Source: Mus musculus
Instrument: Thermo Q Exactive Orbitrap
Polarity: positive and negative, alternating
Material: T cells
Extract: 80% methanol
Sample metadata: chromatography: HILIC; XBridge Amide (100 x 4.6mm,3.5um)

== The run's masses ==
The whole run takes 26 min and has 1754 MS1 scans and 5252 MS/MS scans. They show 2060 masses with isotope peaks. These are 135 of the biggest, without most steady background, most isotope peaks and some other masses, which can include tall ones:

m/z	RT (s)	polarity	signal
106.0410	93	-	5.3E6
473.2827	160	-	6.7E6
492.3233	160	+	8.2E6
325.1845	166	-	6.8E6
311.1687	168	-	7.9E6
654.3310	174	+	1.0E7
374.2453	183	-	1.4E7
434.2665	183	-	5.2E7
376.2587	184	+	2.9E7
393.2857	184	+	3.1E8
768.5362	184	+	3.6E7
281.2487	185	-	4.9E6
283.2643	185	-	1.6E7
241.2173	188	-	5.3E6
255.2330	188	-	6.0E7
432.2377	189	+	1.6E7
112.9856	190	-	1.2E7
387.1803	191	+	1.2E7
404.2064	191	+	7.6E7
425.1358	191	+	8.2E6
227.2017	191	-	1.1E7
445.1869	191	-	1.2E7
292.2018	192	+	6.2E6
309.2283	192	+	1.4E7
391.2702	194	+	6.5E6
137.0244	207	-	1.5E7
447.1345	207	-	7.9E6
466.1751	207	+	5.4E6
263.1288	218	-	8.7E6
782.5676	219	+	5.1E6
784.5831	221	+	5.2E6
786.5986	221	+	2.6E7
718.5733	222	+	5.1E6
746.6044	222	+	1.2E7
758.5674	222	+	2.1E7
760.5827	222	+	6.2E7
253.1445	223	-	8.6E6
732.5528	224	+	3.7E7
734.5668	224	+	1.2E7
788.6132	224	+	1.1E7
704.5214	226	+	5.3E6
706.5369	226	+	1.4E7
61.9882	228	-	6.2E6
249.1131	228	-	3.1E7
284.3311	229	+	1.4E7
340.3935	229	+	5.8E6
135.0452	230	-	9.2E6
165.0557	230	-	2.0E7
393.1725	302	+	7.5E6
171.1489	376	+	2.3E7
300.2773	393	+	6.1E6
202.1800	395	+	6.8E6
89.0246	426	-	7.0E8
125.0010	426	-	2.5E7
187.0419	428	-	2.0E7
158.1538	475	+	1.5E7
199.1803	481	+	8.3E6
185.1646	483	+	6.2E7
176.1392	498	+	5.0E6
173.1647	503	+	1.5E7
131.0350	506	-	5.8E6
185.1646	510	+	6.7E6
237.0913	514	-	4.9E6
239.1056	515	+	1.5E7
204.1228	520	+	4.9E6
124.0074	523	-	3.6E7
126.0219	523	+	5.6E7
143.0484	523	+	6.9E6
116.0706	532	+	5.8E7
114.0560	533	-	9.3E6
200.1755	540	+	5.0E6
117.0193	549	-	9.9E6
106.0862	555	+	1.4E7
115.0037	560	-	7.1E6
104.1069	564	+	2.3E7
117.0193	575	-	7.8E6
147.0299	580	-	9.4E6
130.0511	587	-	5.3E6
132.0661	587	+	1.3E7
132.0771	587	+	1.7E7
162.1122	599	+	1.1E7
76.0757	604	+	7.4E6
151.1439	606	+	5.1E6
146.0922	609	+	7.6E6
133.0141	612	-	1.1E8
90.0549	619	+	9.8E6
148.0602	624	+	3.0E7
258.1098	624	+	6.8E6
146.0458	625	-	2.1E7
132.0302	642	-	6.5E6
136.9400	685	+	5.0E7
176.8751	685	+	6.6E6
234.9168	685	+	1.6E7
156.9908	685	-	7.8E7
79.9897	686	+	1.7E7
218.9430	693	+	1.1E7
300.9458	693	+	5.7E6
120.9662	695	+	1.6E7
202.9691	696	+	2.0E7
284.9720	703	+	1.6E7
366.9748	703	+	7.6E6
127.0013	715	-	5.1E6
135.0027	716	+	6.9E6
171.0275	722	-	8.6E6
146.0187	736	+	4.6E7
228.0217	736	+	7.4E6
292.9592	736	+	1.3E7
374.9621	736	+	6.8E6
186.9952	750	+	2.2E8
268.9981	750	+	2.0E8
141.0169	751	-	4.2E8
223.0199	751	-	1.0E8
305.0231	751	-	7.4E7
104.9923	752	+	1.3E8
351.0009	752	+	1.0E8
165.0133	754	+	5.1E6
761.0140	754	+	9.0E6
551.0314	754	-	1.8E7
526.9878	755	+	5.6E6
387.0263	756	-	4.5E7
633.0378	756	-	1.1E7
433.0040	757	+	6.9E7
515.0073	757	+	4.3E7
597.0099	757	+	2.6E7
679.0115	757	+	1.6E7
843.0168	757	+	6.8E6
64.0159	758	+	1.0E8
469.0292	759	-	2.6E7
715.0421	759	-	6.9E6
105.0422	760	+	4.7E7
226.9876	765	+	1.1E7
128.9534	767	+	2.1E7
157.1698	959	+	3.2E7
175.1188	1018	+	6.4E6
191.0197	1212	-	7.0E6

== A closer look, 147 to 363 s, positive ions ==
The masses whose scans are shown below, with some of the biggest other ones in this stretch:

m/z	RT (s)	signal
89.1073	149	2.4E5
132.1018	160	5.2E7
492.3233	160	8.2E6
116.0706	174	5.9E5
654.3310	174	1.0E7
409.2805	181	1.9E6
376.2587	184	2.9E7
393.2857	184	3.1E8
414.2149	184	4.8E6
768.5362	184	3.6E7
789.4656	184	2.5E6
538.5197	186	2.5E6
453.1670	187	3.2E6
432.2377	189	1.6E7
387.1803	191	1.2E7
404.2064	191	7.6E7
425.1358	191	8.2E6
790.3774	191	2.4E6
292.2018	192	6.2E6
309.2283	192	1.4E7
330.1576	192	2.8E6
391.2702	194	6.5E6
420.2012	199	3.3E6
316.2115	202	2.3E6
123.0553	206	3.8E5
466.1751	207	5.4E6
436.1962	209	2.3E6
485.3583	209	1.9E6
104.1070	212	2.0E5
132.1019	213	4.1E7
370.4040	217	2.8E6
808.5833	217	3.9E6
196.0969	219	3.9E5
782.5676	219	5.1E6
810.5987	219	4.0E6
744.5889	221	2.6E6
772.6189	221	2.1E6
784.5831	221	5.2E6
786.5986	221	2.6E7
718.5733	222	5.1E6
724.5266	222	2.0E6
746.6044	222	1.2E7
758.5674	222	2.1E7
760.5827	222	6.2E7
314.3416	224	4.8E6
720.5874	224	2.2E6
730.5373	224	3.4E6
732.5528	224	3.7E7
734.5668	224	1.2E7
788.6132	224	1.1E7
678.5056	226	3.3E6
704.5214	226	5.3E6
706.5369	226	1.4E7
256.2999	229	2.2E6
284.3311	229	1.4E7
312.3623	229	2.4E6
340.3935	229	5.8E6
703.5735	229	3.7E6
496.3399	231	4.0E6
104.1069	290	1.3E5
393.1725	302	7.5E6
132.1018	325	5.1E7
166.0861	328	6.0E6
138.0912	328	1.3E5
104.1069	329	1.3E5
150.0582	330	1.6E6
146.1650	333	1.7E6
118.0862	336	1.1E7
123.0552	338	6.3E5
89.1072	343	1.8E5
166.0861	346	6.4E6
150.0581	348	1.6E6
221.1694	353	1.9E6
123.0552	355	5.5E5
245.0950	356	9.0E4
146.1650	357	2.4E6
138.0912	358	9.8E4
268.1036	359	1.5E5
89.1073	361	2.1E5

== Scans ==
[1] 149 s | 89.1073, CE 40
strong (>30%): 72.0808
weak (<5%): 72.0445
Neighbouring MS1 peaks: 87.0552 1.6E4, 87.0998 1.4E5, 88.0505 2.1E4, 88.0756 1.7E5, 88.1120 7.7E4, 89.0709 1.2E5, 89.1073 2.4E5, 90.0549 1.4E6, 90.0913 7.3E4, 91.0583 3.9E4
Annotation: Ion formula C4H13N2+; adduct and structure open. Confidence 1.00. Likely class: Organonitrogen compounds.
Peak formulas, by exact mass:
- 72.0808 C4H10N+ loss of NH3
Possible structures for C4H12N2 [M+H]+ (probability):
- Putrescine, NCCCCN (14%)
- 1,1-Dimethylethylenediamine, CN(C)CCN (4%)
- N'-methylpropane-1,3-diamine, CNCCCN (3%)
- something else (79%)

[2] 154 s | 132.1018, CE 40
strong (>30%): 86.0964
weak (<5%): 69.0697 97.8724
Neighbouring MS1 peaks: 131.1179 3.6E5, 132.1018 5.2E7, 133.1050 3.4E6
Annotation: Ion C6H14NO2+, likely [M+H]+ of C6H13NO2; structure open. Confidence 0.96. Likely class: Carboxylic acids and derivatives.
Peak formulas, by exact mass:
- 86.0964 C5H12N+ loss of CH2O2

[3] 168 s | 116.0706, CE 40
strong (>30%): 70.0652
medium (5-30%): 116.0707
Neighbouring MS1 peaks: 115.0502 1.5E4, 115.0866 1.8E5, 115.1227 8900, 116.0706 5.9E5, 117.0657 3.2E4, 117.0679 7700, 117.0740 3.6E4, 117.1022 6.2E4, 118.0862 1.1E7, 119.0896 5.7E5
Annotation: Ion formula C5H10NO2+; adduct and structure open. Confidence 1.00. Likely class: Carboxylic acids and derivatives. Possibly formed in the source.
Peak formulas, by exact mass:
- 70.0652 C4H8N+ loss of CH2O2
- 116.0707 precursor

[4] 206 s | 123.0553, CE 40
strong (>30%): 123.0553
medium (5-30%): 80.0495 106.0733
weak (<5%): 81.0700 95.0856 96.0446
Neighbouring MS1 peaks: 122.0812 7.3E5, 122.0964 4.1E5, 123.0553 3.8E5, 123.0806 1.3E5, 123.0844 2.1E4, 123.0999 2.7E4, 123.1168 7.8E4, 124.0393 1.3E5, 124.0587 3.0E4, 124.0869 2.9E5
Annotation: Ion C6H7N2O+, likely [M+H]+ of C6H6N2O; structure open. Confidence 0.94.
Peak formulas, by exact mass:
- 80.0495 C5H6N+ loss of HNCO
- 96.0446 C5H6NO+ loss of HCN
- 123.0553 precursor

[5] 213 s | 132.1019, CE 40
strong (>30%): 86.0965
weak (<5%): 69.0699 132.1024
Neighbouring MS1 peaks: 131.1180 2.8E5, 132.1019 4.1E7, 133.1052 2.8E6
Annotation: Ion C6H14NO2+, likely [M+H]+ of C6H13NO2; structure open. Confidence 0.90. Likely class: Carboxylic acids and derivatives.
Peak formulas, by exact mass:
- 86.0965 C5H12N+ loss of CH2O2
- 132.1024 precursor

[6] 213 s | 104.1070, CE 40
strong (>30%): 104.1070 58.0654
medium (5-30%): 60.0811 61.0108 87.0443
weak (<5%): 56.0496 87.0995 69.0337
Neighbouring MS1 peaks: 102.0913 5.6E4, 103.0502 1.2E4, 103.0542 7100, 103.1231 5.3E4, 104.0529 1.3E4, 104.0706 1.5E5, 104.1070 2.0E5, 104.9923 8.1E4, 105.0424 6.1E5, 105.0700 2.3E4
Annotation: Ion formula C5H14NO+; adduct and structure open. Confidence 1.00. Likely class: Organonitrogen compounds.
Peak formulas, by exact mass:
- 56.0496 C3H6N+
- 58.0654 C3H8N+ loss of C2H6O
- 60.0811 C3H10N+ loss of C2H4O
- 104.1070 precursor

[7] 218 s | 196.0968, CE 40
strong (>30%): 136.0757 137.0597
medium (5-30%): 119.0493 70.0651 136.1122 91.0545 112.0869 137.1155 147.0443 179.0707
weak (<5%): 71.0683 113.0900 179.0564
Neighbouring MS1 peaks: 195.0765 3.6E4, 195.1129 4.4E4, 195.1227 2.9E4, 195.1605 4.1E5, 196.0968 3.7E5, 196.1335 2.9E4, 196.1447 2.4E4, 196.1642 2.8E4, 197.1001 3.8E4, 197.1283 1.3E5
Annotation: Tentative: Tyrosine methyl ester (C10H13NO3, [M+H]+), O=C(OC)C(N)Cc1ccc(O)cc1, or a close isomer. Compound class: Organic acids and derivatives > Carboxylic acids and derivatives.
Peak formulas, by exact mass:
- 91.0545 C7H7+
- 119.0493 C8H7O+ loss of C2H7NO2
- 136.0757 C8H10NO+ loss of C2H4O2
- 137.0597 C8H9O2+ loss of C2H5NO
- 147.0443 C9H7O2+
- 179.0707 C10H11O3+ loss of NH3

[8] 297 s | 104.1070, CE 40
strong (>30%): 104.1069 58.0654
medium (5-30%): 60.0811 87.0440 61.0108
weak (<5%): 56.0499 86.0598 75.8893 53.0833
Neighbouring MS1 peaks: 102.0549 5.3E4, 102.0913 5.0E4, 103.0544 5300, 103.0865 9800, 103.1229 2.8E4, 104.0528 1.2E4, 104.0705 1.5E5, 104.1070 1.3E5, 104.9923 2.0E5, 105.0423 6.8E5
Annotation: Ion formula C5H14NO+; adduct and structure open. Confidence 1.00. Likely class: Organonitrogen compounds.
Peak formulas, by exact mass:
- 56.0499 C3H6N+
- 58.0654 C3H8N+ loss of C2H6O
- 60.0811 C3H10N+ loss of C2H4O
- 104.1069 precursor

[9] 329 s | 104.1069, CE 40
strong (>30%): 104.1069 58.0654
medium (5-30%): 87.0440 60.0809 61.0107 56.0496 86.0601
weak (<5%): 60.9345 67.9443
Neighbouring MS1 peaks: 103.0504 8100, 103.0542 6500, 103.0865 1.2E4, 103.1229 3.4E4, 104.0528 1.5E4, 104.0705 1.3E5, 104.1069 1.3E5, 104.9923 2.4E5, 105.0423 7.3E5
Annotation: Ion formula C5H14NO+; adduct and structure open. Confidence 1.00. Likely class: Organonitrogen compounds.
Peak formulas, by exact mass:
- 56.0496 C3H6N+
- 58.0654 C3H8N+ loss of C2H6O
- 60.0809 C3H10N+ loss of C2H4O
- 104.1069 precursor

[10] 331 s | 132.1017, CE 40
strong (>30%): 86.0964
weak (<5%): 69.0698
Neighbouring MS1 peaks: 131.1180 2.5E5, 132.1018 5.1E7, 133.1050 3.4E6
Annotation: Ion formula C6H14NO2+; adduct and structure open. Confidence 1.00. Likely class: Carboxylic acids and derivatives.
Peak formulas, by exact mass:
- 86.0964 C5H12N+ loss of CH2O2
Possible structures for C6H13NO2 [M+H]+ (probability):
- Leucine, CC(C)CC(N)C(=O)O (14%)
- Isoleucine, CCC(C)C(N)C(=O)O (5%)
- something else (81%)

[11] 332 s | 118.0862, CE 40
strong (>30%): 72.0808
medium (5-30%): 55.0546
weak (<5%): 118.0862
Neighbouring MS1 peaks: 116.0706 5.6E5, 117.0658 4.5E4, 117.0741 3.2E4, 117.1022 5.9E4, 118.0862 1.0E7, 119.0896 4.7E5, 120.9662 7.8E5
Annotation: Ion formula C5H12NO2+; adduct and structure open. Confidence 1.00. Likely class: Carboxylic acids and derivatives.
Peak formulas, by exact mass:
- 55.0546 C4H7+ loss of CH5NO2
- 72.0808 C4H10N+ loss of CH2O2
- 118.0862 precursor

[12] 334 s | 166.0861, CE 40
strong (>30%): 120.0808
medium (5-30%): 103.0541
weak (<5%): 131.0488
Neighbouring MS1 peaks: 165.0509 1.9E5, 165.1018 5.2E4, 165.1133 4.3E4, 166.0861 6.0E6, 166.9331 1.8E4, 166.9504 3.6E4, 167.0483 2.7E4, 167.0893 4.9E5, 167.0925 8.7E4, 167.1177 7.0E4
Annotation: C9H11NO2, seen as [M+H]+; assigned to Phenylalanine, NC(Cc1ccccc1)C(=O)O. Confidence 0.94. Likely class: Carboxylic acids and derivatives.
Peak formulas, by exact mass:
- 103.0541 C8H7+ loss of CH5NO2
- 120.0808 C8H10N+ phenylalanine immonium
Possible structures for C9H11NO2 [M+H]+ (probability):
- Phenylalanine, NC(Cc1ccccc1)C(=O)O (94%)
- something else (6%)

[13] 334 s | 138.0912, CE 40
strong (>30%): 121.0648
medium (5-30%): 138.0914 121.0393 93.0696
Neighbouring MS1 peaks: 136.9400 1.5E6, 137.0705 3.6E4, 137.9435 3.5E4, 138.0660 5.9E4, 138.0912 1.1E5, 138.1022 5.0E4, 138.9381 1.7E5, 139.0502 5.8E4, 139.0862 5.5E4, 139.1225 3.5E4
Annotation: Ion formula C8H12NO+; adduct and structure open. Confidence 1.00. Likely class: Benzene and substituted derivatives.
Peak formulas, by exact mass:
- 93.0696 C7H9+ loss of CH3NO
- 121.0648 C8H9O+ loss of NH3
- 138.0914 precursor

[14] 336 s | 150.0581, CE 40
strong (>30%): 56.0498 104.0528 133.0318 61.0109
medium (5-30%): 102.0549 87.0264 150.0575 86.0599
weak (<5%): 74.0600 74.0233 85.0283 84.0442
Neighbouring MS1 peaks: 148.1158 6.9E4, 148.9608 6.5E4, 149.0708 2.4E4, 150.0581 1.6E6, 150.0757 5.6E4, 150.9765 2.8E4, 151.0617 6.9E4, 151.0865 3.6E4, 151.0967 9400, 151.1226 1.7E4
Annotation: [M+H]+ of Methionine (C5H11NO2S); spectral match. CSCCC(N)C(=O)O. Belongs to Organic acids and derivatives > Carboxylic acids and derivatives.
Peak formulas, by exact mass:
- 56.0498 C3H6N+ loss of C2H6O2S
- 61.0109 C2H5S+ loss of C3H7NO2
- 74.0233 C2H4NO2+ loss of C3H8S
- 74.0600 C3H8NO+ loss of C2H4OS
- 84.0442 C4H6NO+
- 85.0283 C4H5O2+
- 87.0264 C4H7S+ loss of CH5NO2
- 102.0549 C4H8NO2+ loss of CH4S
- 104.0528 C4H10NS+ loss of CH2O2
- 133.0318 C5H9O2S+ loss of NH3
- 150.0575 precursor

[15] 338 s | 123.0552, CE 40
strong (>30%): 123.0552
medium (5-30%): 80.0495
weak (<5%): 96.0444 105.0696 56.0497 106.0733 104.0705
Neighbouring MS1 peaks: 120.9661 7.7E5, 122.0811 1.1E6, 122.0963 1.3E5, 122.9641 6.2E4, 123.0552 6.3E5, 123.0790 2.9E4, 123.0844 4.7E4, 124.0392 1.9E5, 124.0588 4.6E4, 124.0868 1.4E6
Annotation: C6H6N2O, seen as [M+H]+; assigned to Nicotinamide, NC(=O)c1cccnc1. Confidence 0.93. Likely class: Pyridines and derivatives.
Peak formulas, by exact mass:
- 56.0497 C3H6N+ loss of C3HNO
- 80.0495 C5H6N+ loss of HNCO
- 96.0444 C5H6NO+ loss of HCN
- 123.0552 precursor
Possible structures for C6H6N2O [M+H]+ (probability):
- Nicotinamide, NC(=O)c1cccnc1 (93%)
- something else (7%)

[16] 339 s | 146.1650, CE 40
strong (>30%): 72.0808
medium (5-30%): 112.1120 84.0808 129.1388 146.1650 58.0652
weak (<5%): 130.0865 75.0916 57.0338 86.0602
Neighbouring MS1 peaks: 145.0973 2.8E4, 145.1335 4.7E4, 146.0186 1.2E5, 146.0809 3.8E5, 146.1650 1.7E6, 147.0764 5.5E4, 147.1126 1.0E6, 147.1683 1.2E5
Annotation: Neutral formula C7H19N3 ([M+H]+); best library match spermidine, SMILES NCCCCNCCCN. Compound class: Organic nitrogen compounds / Organonitrogen compounds.
Peak formulas, by exact mass:
- 58.0652 C3H8N+ loss of C4H12N2
- 72.0808 C4H10N+ (*CCCCN)
- 75.0916 C3H11N2+ loss of C4H9N
- 129.1388 C7H17N2+ loss of NH3
- 146.1650 precursor

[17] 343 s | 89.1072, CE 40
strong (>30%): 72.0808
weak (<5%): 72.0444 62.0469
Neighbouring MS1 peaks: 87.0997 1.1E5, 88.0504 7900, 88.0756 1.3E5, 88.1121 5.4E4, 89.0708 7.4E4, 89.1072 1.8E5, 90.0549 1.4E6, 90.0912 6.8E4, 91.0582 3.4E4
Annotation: Ion formula C4H13N2+; adduct and structure open. Confidence 1.00. Likely class: Organonitrogen compounds.
Peak formulas, by exact mass:
- 72.0808 C4H10N+ loss of NH3
Possible structures for C4H12N2 [M+H]+ (probability):
- Putrescine, NCCCCN (14%)
- 1,1-Dimethylethylenediamine, CN(C)CCN (4%)
- 3-aminopropyl(methanidyl)azanium, [CH2-][NH2+]CCCN (3%)
- something else (79%)

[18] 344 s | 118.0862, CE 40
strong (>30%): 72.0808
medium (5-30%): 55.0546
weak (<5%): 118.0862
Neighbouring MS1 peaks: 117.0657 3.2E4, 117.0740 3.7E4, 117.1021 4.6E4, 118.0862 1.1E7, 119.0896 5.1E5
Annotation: Ion formula C5H12NO2+; adduct and structure open. Confidence 1.00. Likely class: Carboxylic acids and derivatives.
Peak formulas, by exact mass:
- 55.0546 C4H7+ loss of CH5NO2
- 72.0808 C4H10N+ loss of CH2O2
- 118.0862 precursor

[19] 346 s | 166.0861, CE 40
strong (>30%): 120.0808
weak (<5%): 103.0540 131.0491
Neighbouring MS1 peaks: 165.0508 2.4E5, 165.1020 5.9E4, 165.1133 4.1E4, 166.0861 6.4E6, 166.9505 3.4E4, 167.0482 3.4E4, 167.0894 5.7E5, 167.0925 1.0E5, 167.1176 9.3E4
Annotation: C9H11NO2, seen as [M+H]+. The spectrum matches Phenylalanine, NC(Cc1ccccc1)C(=O)O (MSI level 2). No standard was run, so an isomer is possible. (Organic acids and derivatives / Carboxylic acids and derivatives).
Peak formulas, by exact mass:
- 103.0540 C8H7+ loss of CH5NO2
- 120.0808 C8H10N+ loss of CH2O2
- 131.0491 C9H7O+ loss of H2O + NH3

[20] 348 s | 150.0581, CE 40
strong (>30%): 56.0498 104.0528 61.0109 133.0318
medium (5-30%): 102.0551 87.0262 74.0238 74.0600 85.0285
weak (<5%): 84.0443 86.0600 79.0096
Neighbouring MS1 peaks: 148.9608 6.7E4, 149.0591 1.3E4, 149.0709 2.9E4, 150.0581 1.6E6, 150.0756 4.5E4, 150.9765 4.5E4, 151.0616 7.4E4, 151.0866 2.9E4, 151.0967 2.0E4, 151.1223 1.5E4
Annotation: Putatively Methionine (C5H11NO2S, [M+H]+): O=C(O)C(N)CCSC. Class: Organic acids and derivatives / Carboxylic acids and derivatives.
Peak formulas, by exact mass:
- 56.0498 C3H6N+ loss of C2H6O2S
- 61.0109 C2H5S+ loss of C3H7NO2
- 74.0238 C2H4NO2+ loss of C3H8S
- 74.0600 C3H8NO+ loss of C2H4OS
- 84.0443 C4H6NO+
- 85.0285 C4H5O2+
- 87.0262 C4H7S+ loss of CH5NO2
- 102.0551 C4H8NO2+ loss of CH4S
- 104.0528 C4H10NS+ loss of CH2O2
- 133.0318 C5H9O2S+ loss of NH3

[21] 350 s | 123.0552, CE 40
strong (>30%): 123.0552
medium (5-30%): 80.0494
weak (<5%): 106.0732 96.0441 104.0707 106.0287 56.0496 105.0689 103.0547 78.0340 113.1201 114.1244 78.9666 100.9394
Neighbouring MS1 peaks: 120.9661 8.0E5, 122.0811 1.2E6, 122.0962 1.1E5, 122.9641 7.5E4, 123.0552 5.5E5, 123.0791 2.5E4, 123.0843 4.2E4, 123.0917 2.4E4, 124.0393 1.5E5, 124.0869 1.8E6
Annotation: C6H6N2O, seen as [M+H]+; assigned to Nicotinamide, NC(=O)c1cccnc1. Confidence 0.92. Likely class: Pyridines and derivatives.
Peak formulas, by exact mass:
- 56.0496 C3H6N+ loss of C3HNO
- 78.0340 C5H4N+ loss of CH3NO
- 80.0494 C5H6N+ loss of HNCO
- 96.0441 C5H6NO+ loss of HCN
- 106.0287 C6H4NO+ loss of NH3
- 123.0552 precursor
Possible structures for C6H6N2O [M+H]+ (probability):
- Nicotinamide, NC(=O)c1cccnc1 (92%)
- something else (8%)

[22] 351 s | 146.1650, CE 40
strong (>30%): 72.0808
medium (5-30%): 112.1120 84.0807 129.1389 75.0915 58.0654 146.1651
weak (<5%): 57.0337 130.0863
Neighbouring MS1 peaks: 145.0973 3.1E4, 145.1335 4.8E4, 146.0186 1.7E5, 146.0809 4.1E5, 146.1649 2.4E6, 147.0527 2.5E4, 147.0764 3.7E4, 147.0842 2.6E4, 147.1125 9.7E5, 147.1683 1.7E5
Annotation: Level 2: spermidine | C7H19N3 | [M+H]+ | NCCCCNCCCN. Compound class: Organonitrogen compounds.
Peak formulas, by exact mass:
- 58.0654 C3H8N+ loss of C4H12N2
- 72.0808 C4H10N+ (*CCCCN)
- 75.0915 C3H11N2+ loss of C4H9N
- 129.1389 C7H17N2+ loss of NH3
- 146.1651 precursor

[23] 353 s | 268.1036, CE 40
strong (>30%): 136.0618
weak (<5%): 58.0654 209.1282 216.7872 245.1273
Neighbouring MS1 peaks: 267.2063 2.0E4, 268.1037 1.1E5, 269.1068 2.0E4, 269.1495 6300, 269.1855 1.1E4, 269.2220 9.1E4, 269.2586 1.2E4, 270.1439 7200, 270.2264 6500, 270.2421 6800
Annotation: Tentative composition C10H14N5O4+. Confidence 0.77.
Peak formulas, by exact mass:
- 58.0654 C3H8N+
- 136.0618 C5H6N5+
Possible structures for C10H13N5O4 [M+H]+ (probability):
- 2-(hydroxymethyl)-5-(2-imino-1H-purin-9-yl)oxolane-3,4-diol, N=c1nc2c(c[nH]1)ncn2C1OC(CO)C(O)C1O (13%)
- Adenosine, Nc1ncnc2c1ncn2C1OC(CO)C(O)C1O (5%)
- something else (82%)

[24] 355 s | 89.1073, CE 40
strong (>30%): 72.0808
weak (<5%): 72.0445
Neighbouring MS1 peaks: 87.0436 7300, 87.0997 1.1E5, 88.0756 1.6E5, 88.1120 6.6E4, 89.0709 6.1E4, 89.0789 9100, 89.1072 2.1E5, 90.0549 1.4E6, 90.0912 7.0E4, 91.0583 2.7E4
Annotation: Ion C4H13N2+, likely [M+H]+ of C4H12N2; structure open. Confidence 0.96. Likely class: Organonitrogen compounds.
Peak formulas, by exact mass:
- 72.0808 C4H10N+ loss of NH3
Possible structures for C4H12N2 [M+H]+ (probability):
- Putrescine, NCCCCN (36%)
- something else (64%)

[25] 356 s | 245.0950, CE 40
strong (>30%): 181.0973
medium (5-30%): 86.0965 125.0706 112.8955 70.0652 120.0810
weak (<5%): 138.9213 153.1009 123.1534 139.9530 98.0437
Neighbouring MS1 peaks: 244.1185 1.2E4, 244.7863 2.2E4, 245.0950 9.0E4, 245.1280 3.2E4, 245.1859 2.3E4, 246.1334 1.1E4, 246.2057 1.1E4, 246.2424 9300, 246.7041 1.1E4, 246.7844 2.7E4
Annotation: Ion C10H17N2O3S+, likely [M+H]+ of C10H16N2O3S; structure open. Confidence 0.95. Likely class: Carboxylic acids and derivatives.
Peak formulas, by exact mass:
- 70.0652 C4H8N+
- 86.0965 C5H12N+
- 120.0810 C8H10N+
- 125.0706 C6H9N2O+
- 181.0973 C9H13N2O2+ loss of CH4OS
Possible structures for C10H16N2O3S [M+H]+ (probability):
- Cyclo(L-Pro-OMet), C[S+]([O-])CCC1NC(=O)C2CCCN2C1=O (48%)
- something else (52%)

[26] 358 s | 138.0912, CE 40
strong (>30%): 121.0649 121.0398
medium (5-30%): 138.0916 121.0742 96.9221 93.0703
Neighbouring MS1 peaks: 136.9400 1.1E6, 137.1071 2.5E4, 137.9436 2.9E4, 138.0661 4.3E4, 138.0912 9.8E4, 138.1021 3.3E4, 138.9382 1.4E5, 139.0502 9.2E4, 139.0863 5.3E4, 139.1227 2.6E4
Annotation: Ion formula C8H12NO+; adduct and structure open. Confidence 1.00.
Peak formulas, by exact mass:
- 93.0703 C7H9+ loss of CH3NO
- 121.0649 C8H9O+ loss of NH3
- 138.0916 precursor

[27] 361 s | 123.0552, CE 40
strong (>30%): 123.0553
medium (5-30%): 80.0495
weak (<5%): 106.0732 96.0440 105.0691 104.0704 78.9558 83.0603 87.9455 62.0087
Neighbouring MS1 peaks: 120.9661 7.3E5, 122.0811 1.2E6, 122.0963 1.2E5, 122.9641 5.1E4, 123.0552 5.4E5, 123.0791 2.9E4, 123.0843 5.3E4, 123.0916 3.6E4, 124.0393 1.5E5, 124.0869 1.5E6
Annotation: C6H6N2O, seen as [M+H]+; assigned to Nicotinamide, NC(=O)c1cccnc1. Confidence 0.93. Likely class: Pyridines and derivatives.
Peak formulas, by exact mass:
- 80.0495 C5H6N+ loss of HNCO
- 96.0440 C5H6NO+ loss of HCN
- 123.0553 precursor
Possible structures for C6H6N2O [M+H]+ (probability):
- Nicotinamide, NC(=O)c1cccnc1 (93%)
- something else (7%)

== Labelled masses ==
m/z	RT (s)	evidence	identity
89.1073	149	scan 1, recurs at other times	C4H13N2+ (perhaps background, or a peak's tail)
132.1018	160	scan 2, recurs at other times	probably C6H13NO2 [M+H]+ (perhaps background, or a peak's tail)
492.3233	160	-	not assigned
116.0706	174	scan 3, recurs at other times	C5H10NO2+ (perhaps background, or a peak's tail)
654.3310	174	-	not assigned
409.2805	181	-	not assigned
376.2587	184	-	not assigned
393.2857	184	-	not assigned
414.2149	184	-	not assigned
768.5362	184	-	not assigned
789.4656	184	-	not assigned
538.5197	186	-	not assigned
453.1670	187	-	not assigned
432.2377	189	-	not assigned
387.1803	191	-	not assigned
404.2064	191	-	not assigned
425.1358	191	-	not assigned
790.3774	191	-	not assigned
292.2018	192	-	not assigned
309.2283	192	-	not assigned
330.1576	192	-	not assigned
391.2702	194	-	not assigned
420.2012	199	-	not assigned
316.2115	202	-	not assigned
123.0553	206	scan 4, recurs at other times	probably C6H6N2O [M+H]+ (perhaps background, or a peak's tail)
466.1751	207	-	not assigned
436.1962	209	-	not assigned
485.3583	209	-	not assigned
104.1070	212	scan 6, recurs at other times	C5H14NO+ (perhaps background, or a peak's tail)
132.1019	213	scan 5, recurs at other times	probably C6H13NO2 [M+H]+ (perhaps background, or a peak's tail)
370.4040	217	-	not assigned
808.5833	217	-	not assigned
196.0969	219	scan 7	tentatively Tyrosine methyl ester or an isomer, C10H13NO3 [M+H]+
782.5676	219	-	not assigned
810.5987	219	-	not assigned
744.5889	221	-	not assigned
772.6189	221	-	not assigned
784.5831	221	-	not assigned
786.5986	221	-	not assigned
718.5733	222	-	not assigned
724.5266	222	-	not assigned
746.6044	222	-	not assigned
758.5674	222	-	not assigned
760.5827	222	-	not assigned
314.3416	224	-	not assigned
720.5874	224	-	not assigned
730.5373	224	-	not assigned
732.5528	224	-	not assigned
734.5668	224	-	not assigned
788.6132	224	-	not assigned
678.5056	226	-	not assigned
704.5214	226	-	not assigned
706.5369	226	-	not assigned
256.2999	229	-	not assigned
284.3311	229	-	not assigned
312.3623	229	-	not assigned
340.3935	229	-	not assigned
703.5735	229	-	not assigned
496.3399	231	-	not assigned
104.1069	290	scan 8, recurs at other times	C5H14NO+ (perhaps background, or a peak's tail)
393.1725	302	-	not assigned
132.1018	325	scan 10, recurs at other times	C6H14NO2+ (perhaps background, or a peak's tail)
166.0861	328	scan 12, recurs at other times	Phenylalanine, C9H11NO2 [M+H]+ (perhaps background, or a peak's tail)
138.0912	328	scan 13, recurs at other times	C8H12NO+ (perhaps background, or a peak's tail)
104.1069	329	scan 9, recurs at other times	C5H14NO+ (perhaps background, or a peak's tail)
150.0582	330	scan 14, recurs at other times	putatively Methionine, C5H11NO2S [M+H]+ (perhaps background, or a peak's tail)
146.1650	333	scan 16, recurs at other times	putatively spermidine, C7H19N3 [M+H]+ (perhaps background, or a peak's tail)
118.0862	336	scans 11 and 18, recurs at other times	C5H12NO2+ (perhaps background, or a peak's tail)
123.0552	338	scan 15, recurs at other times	Nicotinamide, C6H6N2O [M+H]+ (perhaps background, or a peak's tail)
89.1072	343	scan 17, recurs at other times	C4H13N2+ (perhaps background, or a peak's tail)
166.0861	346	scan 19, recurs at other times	putatively Phenylalanine, C9H11NO2 [M+H]+ (perhaps background, or a peak's tail)
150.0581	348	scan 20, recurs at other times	putatively Methionine, C5H11NO2S [M+H]+ (perhaps background, or a peak's tail)
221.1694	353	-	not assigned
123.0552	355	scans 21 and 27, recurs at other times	Nicotinamide, C6H6N2O [M+H]+ (perhaps background, or a peak's tail)
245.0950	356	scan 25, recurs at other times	probably C10H16N2O3S [M+H]+ (perhaps background, or a peak's tail)
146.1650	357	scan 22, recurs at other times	putatively spermidine, C7H19N3 [M+H]+ (perhaps background, or a peak's tail)
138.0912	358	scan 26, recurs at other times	C8H12NO+ (perhaps background, or a peak's tail)
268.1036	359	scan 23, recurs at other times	tentatively C10H14N5O4+ (perhaps background, or a peak's tail)
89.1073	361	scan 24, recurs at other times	probably C4H12N2 [M+H]+ (perhaps background, or a peak's tail)